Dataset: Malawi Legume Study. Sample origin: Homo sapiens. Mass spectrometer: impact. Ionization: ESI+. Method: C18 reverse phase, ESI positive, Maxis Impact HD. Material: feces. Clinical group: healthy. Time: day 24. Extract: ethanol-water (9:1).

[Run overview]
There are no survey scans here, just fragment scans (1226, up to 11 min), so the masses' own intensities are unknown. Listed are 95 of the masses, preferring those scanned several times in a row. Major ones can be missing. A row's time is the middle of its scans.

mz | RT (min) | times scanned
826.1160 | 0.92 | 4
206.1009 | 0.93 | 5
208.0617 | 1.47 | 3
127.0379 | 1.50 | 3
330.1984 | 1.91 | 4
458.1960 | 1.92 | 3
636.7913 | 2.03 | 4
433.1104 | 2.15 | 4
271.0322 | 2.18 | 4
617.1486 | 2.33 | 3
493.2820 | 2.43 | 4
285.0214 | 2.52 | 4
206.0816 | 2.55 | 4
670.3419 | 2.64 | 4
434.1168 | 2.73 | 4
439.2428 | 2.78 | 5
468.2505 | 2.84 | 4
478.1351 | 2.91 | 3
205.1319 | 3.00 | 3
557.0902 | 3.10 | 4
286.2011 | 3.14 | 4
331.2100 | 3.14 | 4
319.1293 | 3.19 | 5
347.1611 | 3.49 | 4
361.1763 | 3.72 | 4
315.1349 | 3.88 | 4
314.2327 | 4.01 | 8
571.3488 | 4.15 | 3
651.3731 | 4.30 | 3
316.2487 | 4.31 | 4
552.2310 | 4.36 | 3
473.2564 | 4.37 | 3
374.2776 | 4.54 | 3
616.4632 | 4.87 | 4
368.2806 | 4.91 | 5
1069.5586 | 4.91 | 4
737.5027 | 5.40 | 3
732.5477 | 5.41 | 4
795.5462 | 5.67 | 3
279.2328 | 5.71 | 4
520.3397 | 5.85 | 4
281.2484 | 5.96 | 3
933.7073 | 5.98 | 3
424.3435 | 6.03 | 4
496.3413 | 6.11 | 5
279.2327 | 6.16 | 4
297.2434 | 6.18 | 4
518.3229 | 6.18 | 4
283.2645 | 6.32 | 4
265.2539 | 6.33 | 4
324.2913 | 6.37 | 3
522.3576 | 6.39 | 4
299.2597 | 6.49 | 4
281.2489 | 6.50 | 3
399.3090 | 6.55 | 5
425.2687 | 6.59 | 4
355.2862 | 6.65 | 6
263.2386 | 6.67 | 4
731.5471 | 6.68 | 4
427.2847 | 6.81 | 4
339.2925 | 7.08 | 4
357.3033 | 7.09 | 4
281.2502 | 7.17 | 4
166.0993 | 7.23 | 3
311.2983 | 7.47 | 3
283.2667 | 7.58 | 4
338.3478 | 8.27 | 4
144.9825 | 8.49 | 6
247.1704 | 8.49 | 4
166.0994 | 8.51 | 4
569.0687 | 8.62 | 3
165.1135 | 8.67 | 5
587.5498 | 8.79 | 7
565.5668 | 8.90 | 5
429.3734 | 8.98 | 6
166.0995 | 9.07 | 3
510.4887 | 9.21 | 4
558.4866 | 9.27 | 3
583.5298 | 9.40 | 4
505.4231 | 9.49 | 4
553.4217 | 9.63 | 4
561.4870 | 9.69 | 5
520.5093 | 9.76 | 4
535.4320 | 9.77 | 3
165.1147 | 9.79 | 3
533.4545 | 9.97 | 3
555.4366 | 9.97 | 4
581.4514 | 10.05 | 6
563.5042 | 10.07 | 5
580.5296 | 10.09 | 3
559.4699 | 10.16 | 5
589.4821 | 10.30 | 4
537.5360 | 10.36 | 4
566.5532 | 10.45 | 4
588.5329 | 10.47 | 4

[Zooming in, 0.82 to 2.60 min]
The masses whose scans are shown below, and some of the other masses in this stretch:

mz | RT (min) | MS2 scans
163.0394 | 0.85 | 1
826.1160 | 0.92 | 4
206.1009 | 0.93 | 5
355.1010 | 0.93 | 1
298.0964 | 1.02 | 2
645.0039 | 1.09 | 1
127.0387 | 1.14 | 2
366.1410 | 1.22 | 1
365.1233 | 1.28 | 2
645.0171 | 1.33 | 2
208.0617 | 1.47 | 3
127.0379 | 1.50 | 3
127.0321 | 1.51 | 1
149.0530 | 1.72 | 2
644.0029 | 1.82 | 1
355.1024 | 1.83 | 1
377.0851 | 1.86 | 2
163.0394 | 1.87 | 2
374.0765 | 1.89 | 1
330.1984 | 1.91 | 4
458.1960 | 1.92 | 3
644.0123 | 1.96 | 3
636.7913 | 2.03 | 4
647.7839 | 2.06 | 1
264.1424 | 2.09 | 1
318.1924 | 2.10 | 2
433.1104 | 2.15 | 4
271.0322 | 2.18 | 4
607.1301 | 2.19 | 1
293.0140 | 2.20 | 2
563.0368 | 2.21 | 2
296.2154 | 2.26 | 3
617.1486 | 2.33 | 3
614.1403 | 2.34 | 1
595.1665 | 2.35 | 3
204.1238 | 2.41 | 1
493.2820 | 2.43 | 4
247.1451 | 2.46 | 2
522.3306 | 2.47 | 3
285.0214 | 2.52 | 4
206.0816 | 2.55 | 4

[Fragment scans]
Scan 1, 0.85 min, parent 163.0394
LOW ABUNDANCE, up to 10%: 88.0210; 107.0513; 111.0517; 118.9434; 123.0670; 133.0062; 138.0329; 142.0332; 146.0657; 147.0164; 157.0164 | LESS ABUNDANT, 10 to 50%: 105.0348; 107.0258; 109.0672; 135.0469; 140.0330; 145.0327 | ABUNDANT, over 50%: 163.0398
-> Ion C9H7O3+, likely [M+H]+ of C9H6O3; structure open.

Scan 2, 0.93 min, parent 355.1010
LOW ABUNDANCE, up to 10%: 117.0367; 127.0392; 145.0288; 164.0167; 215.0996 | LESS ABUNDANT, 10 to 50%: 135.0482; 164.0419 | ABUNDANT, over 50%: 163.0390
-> Tentative composition C14H20NaO9+. The call may need more than this one scan. Estimated probability 0.64.
Assigned peaks:
145.0288 C9H5O2+
163.0390 C9H7O3+

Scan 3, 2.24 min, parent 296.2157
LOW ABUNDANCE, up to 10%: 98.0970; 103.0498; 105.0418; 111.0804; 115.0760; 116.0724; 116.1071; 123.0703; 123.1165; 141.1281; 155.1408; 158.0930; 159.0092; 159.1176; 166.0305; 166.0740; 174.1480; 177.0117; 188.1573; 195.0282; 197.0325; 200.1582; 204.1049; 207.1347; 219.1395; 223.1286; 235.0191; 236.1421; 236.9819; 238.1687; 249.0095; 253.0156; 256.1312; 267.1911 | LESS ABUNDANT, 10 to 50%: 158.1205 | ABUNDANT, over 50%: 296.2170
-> Fragments with one fitting formula: 98.0970 C6H12N+.

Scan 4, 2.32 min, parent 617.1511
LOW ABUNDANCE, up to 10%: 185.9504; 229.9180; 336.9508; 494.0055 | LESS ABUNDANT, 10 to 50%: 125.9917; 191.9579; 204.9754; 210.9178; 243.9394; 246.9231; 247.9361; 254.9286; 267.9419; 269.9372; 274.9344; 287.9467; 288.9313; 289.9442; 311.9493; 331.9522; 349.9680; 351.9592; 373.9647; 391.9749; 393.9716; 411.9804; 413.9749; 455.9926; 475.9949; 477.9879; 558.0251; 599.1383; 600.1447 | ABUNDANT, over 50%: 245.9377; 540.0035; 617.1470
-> Tentative composition C27H30NaO15+. This scan alone may not settle the call. Much of the strong signal is not assigned to this ion.

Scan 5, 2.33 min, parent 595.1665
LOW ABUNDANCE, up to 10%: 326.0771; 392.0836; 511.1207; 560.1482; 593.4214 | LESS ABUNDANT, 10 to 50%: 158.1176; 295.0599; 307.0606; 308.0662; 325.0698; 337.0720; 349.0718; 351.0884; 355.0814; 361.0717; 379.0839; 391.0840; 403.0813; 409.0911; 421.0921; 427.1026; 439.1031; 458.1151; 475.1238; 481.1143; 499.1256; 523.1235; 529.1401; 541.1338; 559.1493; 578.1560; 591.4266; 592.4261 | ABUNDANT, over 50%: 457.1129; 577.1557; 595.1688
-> Composition C27H31O15+; not identified further. This scan alone may not settle the call. Estimated probability 0.97.
Assigned peaks:
295.0599 C17H11O5+
307.0606 C18H11O5+
337.0720 C19H13O6+
351.0884 C20H15O6+
355.0814 C19H15O7+
427.1026 C22H19O9+
457.1129 C23H21O10+
475.1238 C23H23O11+
481.1143 C25H21O10+
499.1256 C25H23O11+
523.1235 C27H23O11+
529.1401 C26H25O12+
541.1338 C27H25O12+ (loss of 3 H2O)
559.1493 C27H27O13+ (loss of 2 H2O)
577.1557 C27H29O14+ (loss of H2O)
595.1688 precursor

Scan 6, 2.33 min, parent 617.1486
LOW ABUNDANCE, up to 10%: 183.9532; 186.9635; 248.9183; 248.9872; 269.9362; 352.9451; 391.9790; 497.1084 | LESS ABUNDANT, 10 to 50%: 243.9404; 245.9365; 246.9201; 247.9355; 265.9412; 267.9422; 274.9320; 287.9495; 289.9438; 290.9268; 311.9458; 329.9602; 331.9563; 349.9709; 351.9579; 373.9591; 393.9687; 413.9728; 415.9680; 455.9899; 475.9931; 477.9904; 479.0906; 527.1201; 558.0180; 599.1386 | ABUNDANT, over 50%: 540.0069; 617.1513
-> Composition C27H30NaO15+; not identified further. This scan alone may not settle the call. Much of the strong signal is not assigned to this ion.

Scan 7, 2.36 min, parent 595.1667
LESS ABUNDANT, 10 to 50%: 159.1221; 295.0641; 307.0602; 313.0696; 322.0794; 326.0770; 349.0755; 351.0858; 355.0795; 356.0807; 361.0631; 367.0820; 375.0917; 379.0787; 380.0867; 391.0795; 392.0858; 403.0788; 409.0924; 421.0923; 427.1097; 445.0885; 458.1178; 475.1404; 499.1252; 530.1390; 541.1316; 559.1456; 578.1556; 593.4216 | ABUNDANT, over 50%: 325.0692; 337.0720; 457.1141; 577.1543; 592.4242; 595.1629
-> Neutral losses: 2 H2O to 559.1456, C8H13NO5 to 392.0858.

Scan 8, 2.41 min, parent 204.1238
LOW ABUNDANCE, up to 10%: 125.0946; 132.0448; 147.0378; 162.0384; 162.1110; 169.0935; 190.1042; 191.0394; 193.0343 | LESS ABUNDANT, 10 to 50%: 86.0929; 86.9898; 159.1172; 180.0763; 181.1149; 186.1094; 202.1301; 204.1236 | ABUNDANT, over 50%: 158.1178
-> Composition C9H18NO4+; not identified further. Estimated probability 0.91. Likely class: Carboxylic acids and derivatives.
Assigned peaks:
158.1178 C8H16NO2+ (loss of CH2O2)
204.1236 precursor

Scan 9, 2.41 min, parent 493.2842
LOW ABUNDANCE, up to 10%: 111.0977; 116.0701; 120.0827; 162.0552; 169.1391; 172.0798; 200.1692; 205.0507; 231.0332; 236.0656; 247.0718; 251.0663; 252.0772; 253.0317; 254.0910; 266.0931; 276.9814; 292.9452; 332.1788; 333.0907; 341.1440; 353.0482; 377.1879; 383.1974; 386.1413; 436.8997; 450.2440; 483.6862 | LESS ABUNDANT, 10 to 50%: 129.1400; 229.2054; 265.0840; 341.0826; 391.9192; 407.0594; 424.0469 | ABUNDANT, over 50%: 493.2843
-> Tentative composition C28H37N4O4+. This scan alone may not settle the call.

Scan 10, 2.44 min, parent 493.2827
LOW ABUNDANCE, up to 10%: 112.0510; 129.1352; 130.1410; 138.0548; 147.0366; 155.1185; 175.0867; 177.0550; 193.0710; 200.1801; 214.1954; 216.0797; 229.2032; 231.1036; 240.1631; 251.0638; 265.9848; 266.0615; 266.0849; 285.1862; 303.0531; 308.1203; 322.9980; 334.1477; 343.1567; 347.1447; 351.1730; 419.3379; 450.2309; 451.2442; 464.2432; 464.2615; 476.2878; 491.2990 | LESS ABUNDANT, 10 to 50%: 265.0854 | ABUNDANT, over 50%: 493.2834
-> Tentatively O=C1C2c3cc(ccc3OC2c2ccc(O)cc2)C2CC(O)=NCCCN1CCCCNCCCN2 or a related isomer (C28H36N4O4, [M+H]+). This scan alone may not settle the call. Estimated probability 0.51.
Possible structures for C28H36N4O4 [M+H]+ (probability):
O=C1C2c3cc(ccc3OC2c2ccc(O)cc2)C2CC(O)=NCCCN1CCCCNCCCN2 (0.38)
O=C1CC2NCCCNCCCCN(CCCN1)C(=O)C1c3c(cccc32)OC1c1ccc(O)cc1 (0.11)
O=C1CC2NCCCNCCCCN(CCCN1)C(=O)C=Cc1ccc(O)c(c1)Oc1ccc2cc1 (0.05)
none of these (0.46)
Assigned peaks:
112.0510 C4H6N3O+
138.0548 C7H8NO2+
155.1185 C8H15N2O+
175.0867 C10H11N2O+
177.0550 C10H9O3+
229.2032 C11H25N4O+
231.1036 C14H15O3+
265.0854 C15H11N3O2+•
266.0849 C19H10N2+•
285.1862 C19H25O2+
334.1477 C21H20NO3+
351.1730 C21H23N2O3+
493.2834 precursor

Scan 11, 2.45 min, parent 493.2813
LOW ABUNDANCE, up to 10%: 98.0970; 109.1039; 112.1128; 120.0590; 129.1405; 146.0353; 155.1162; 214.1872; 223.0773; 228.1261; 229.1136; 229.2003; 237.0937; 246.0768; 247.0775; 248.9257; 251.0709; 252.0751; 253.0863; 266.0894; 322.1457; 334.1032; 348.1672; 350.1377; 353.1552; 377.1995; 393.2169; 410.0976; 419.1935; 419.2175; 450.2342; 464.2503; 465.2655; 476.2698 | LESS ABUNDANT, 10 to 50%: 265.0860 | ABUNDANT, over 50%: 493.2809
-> Ion C28H37N4O4+, likely [M+H]+ of C28H36N4O4; structure open. Estimated probability 0.88.
Possible structures for C28H36N4O4 [M+H]+ (probability):
O=C1C2c3cc(ccc3OC2c2ccc(O)cc2)C2CC(O)=NCCCN1CCCCNCCCN2 (0.27)
O=C1CC2NCCCNCCCCN(CCCN1)C(=O)C=Cc1ccc(O)c(c1)Oc1ccc2cc1 (0.15)
O=C1CC2NCCCNCCCCN(CCCN1)C(=O)C1c3c(cccc32)OC1c1ccc(O)cc1 (0.14)
none of these (0.44)
Assigned peaks:
98.0970 C6H12N+
112.1128 C7H14N+
146.0353 C7H4N3O+
223.0773 C15H11O2+
237.0937 C16H13O2+
246.0768 C13H12NO4+
247.0775 C17H11O2+
251.0709 C16H11O3+
253.0863 C16H13O3+
322.1457 C20H20NO3+
353.1552 C25H21O2+
377.1995 C22H25N4O2+
393.2169 C24H29N2O3+
465.2655 C27H35N3O4+•
493.2809 precursor

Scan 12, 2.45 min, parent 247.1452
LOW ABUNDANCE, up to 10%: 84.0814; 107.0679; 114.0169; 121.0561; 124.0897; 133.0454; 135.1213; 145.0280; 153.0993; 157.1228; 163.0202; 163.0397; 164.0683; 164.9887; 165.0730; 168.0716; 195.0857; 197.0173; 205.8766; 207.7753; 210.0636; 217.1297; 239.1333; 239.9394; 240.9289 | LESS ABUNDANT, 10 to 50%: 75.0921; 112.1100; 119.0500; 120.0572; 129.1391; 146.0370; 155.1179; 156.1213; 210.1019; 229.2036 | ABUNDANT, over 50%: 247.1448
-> Tentative composition C14H19N2O2+. This scan alone may not settle the call.

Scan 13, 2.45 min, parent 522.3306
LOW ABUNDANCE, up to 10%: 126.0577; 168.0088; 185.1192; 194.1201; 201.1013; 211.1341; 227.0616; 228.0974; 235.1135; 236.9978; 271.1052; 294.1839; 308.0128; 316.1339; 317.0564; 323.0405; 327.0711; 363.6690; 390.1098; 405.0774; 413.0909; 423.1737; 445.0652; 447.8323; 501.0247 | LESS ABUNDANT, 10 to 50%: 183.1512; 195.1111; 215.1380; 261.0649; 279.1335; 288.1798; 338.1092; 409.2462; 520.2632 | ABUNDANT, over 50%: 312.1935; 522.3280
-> Ion C26H44N5O6+, likely [M+H]+ of C26H43N5O6; structure open. Estimated probability 0.92. Likely class: Polypeptides. This scan alone may not settle the call.
Possible structures for C26H43N5O6 [M+H]+ (probability):
CCC(C)C(N)C(=O)N1CCCC1C(=O)N1CCCC1C(=O)N1CCCC1C(=O)NC(C(=O)O)C(C)C (in silico) (0.08)
CC(C)CC(N)C(=O)N1CCCC1C(=O)N1CCCC1C(=O)N1CCCC1C(=O)NC(C(=O)O)C(C)C (in silico) (0.07)
none of these (0.85)
Assigned peaks:
183.1512 C10H19N2O+
185.1192 C10H17O3+
211.1341 C12H19O3+
228.0974 C9H14N3O4+
235.1135 C17H15O+
271.1052 C10H15N4O5+
294.1839 C15H24N3O3+
312.1935 C15H26N3O4+
316.1339 C18H20O5+•
338.1092 C13H16N5O6+
409.2462 C20H33N4O5+
522.3280 precursor

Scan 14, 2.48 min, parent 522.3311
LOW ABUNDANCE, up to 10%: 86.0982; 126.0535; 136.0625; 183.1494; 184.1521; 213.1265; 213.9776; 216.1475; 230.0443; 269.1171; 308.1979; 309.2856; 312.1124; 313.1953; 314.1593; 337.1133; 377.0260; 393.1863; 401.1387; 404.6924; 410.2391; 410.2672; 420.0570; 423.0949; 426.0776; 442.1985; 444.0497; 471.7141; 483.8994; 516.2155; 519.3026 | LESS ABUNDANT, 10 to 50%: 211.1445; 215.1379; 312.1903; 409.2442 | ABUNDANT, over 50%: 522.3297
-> Ion C26H44N5O6+, likely [M+H]+ of C26H43N5O6; structure open. Estimated probability 0.88. Likely class: Polypeptides. This scan alone may not settle the call.
Possible structures for C26H43N5O6 [M+H]+ (probability):
CCC(C)C(N)C(=O)N1CCCC1C(=O)N1CCCC1C(=O)N1CCCC1C(=O)NC(C(=O)O)C(C)C (in silico) (0.07)
CC(C)CC(N)C(=O)N1CCCC1C(=O)N1CCCC1C(=O)N1CCCC1C(=O)NC(C(=O)O)C(C)C (in silico) (0.06)
none of these (0.87)
Assigned peaks:
126.0535 C4H6N4O+•
136.0625 C5H6N5+
183.1494 C10H19N2O+
211.1445 C11H19N2O2+
216.1475 C8H18N5O2+
308.1979 C16H26N3O3+
312.1903 C10H26N5O6+
409.2442 C20H33N4O5+
410.2391 C19H32N5O5+
410.2672 C21H36N3O5+
522.3297 precursor

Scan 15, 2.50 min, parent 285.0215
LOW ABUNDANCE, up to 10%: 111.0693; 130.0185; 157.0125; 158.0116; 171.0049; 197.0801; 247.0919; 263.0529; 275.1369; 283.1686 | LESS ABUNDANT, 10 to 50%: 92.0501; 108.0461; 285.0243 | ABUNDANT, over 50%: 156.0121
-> [M+H]+ of C10H9ClN4O2S, probably Sulfachloropyridazine, Nc1ccc(S(=O)(=O)Nc2ccc(Cl)nn2)cc1. Estimated probability 0.86. Likely class: Benzene and substituted derivatives.
Possible structures for C10H9ClN4O2S [M+H]+ (probability):
Sulfachloropyridazine, Nc1ccc(S(=O)(=O)Nc2ccc(Cl)nn2)cc1 (0.86)
Sulfaclozine, Nc1ccc(S(=O)(=O)Nc2cncc(Cl)n2)cc1 (0.04)
none of these (0.10)
Assigned peaks:
92.0501 C6H6N+ from *c1ccc(N)cc1
156.0121 C6H6NO2S+ from *S(=O)(=O)c1ccc(N)cc1
158.0116 C5H5ClN3O+
285.0243 precursor

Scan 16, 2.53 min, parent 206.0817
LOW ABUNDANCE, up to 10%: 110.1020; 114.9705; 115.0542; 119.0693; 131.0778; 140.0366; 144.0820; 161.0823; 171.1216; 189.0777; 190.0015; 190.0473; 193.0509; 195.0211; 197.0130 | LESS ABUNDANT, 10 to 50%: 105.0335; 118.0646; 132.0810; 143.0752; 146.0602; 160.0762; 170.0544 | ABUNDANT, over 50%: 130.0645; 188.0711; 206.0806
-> [M+H]+ of C11H11NO3, probably Indolelactic acid, O=C(O)C(O)Cc1c[nH]c2ccccc12. Estimated probability 0.85. Likely class: Indoles and derivatives.
Possible structures for C11H11NO3 [M+H]+ (probability):
Indolelactic acid, O=C(O)C(O)Cc1c[nH]c2ccccc12 (0.85)
none of these (0.15)
Assigned peaks:
105.0335 C7H5O+
115.0542 C9H7+ (loss of C2H5NO3)
132.0810 C9H10N+ from *Cc1c[nH]c2ccccc12
144.0820 C10H10N+ (loss of CH2O3)
146.0602 C9H8NO+ (loss of C2H4O2)
160.0762 C10H10NO+ (loss of CH2O2)
188.0711 C11H10NO2+ (loss of H2O)
206.0806 precursor

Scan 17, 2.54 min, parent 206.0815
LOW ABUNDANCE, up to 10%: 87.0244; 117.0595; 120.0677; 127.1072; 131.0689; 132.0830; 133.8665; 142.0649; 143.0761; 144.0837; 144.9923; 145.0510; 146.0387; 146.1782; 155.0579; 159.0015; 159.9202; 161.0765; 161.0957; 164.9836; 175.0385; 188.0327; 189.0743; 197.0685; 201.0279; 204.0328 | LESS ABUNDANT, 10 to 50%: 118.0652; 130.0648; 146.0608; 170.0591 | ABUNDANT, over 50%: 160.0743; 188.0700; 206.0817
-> Composition C11H12NO3+; not identified further. This scan alone may not settle the call.

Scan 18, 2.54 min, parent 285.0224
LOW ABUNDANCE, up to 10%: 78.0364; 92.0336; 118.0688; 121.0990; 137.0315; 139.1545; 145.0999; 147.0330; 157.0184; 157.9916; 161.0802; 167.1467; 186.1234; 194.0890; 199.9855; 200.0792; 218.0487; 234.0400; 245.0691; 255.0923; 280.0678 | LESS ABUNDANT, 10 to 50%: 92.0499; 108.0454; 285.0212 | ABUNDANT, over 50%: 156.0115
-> Tentatively Sulfachloropyridazine, Nc1ccc(S(=O)(=O)Nc2ccc(Cl)nn2)cc1 (C10H9ClN4O2S, [M+H]+). Estimated probability 0.52. Likely class: Benzene and substituted derivatives. This scan alone may not settle the call.
Possible structures for C10H9ClN4O2S [M+H]+ (probability):
Sulfachloropyridazine, Nc1ccc(S(=O)(=O)Nc2ccc(Cl)nn2)cc1 (0.52)
Sulfaclozine, Nc1ccc(S(=O)(=O)Nc2cncc(Cl)n2)cc1 (0.34)
sulfachlorpyrazine, Nc1ccc(S(=O)(=O)Nc2cnc(Cl)cn2)cc1 (0.03)
none of these (0.11)
Assigned peaks:
92.0499 C6H6N+
108.0454 C6H6NO+
156.0115 C6H6NO2S+
157.0184 C4H5N4OS+
285.0212 precursor

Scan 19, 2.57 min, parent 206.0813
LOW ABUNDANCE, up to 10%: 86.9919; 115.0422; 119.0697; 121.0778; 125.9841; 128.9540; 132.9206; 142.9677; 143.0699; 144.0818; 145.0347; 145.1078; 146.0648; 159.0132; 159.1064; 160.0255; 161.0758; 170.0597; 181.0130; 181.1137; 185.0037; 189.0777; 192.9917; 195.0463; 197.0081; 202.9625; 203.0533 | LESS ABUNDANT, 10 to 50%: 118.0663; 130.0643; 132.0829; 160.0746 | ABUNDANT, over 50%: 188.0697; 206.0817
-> Composition C11H12NO3+; not identified further. This scan alone may not settle the call.

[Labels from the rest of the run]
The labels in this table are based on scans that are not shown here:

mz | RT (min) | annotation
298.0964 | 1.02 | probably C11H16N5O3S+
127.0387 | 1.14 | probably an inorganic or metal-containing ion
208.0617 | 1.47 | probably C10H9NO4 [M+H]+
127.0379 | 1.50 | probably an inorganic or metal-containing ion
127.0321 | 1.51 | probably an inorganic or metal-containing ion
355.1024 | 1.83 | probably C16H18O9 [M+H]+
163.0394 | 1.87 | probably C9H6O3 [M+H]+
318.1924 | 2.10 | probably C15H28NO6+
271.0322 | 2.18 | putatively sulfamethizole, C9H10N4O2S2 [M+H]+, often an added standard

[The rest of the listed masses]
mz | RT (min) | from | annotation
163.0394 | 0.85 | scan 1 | probably C9H6O3 [M+H]+
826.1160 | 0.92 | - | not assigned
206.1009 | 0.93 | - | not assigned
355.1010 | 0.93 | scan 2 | tentatively C14H20NaO9+
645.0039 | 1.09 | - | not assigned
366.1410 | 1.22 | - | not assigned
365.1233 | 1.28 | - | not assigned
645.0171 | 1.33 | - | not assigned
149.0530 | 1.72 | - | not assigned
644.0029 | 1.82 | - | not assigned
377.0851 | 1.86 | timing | probably [M+Na]+ of the molecule that gives 355.1024 (C16H18O9)
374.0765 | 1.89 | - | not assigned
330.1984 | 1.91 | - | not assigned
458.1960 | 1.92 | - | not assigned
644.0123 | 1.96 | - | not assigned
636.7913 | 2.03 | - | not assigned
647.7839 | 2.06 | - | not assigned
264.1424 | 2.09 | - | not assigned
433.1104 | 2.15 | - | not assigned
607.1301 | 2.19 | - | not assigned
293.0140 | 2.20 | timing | probably [M+Na]+ of the molecule that gives 271.0322 (putatively sulfamethizole), often an added standard
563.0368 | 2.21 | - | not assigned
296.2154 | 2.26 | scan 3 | not assigned
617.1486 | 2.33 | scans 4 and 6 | tentatively C27H30NaO15+ (the spectrum may be mixed)
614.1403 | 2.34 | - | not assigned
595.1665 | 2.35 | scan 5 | probably C27H31O15+
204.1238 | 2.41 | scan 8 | C9H18NO4+
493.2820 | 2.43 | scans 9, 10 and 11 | tentatively O=C1C2c3cc(ccc3OC2c2ccc(O)cc2)C2CC(O)=NCCCN1CCCCNCCCN2 or an isomer, C28H36N4O4 [M+H]+
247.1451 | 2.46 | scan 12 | tentatively C14H19N2O2+
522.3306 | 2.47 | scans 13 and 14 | probably C26H43N5O6 [M+H]+
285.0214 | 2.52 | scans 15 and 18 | likely Sulfachloropyridazine, C10H9ClN4O2S [M+H]+, often an added standard
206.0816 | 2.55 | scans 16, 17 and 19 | likely Indolelactic acid, C11H11NO3 [M+H]+

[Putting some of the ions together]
- At 1.83 min, 2 masses probably come from one molecule, C16H18O9: 355.1024 [M+H]+ and 377.0851 [M+Na]+.
- At 2.18 min, 2 masses probably come from one molecule, putatively sulfamethizole (C9H10N4O2S2), often an added standard: 271.0322 [M+H]+ and 293.0140 [M+Na]+.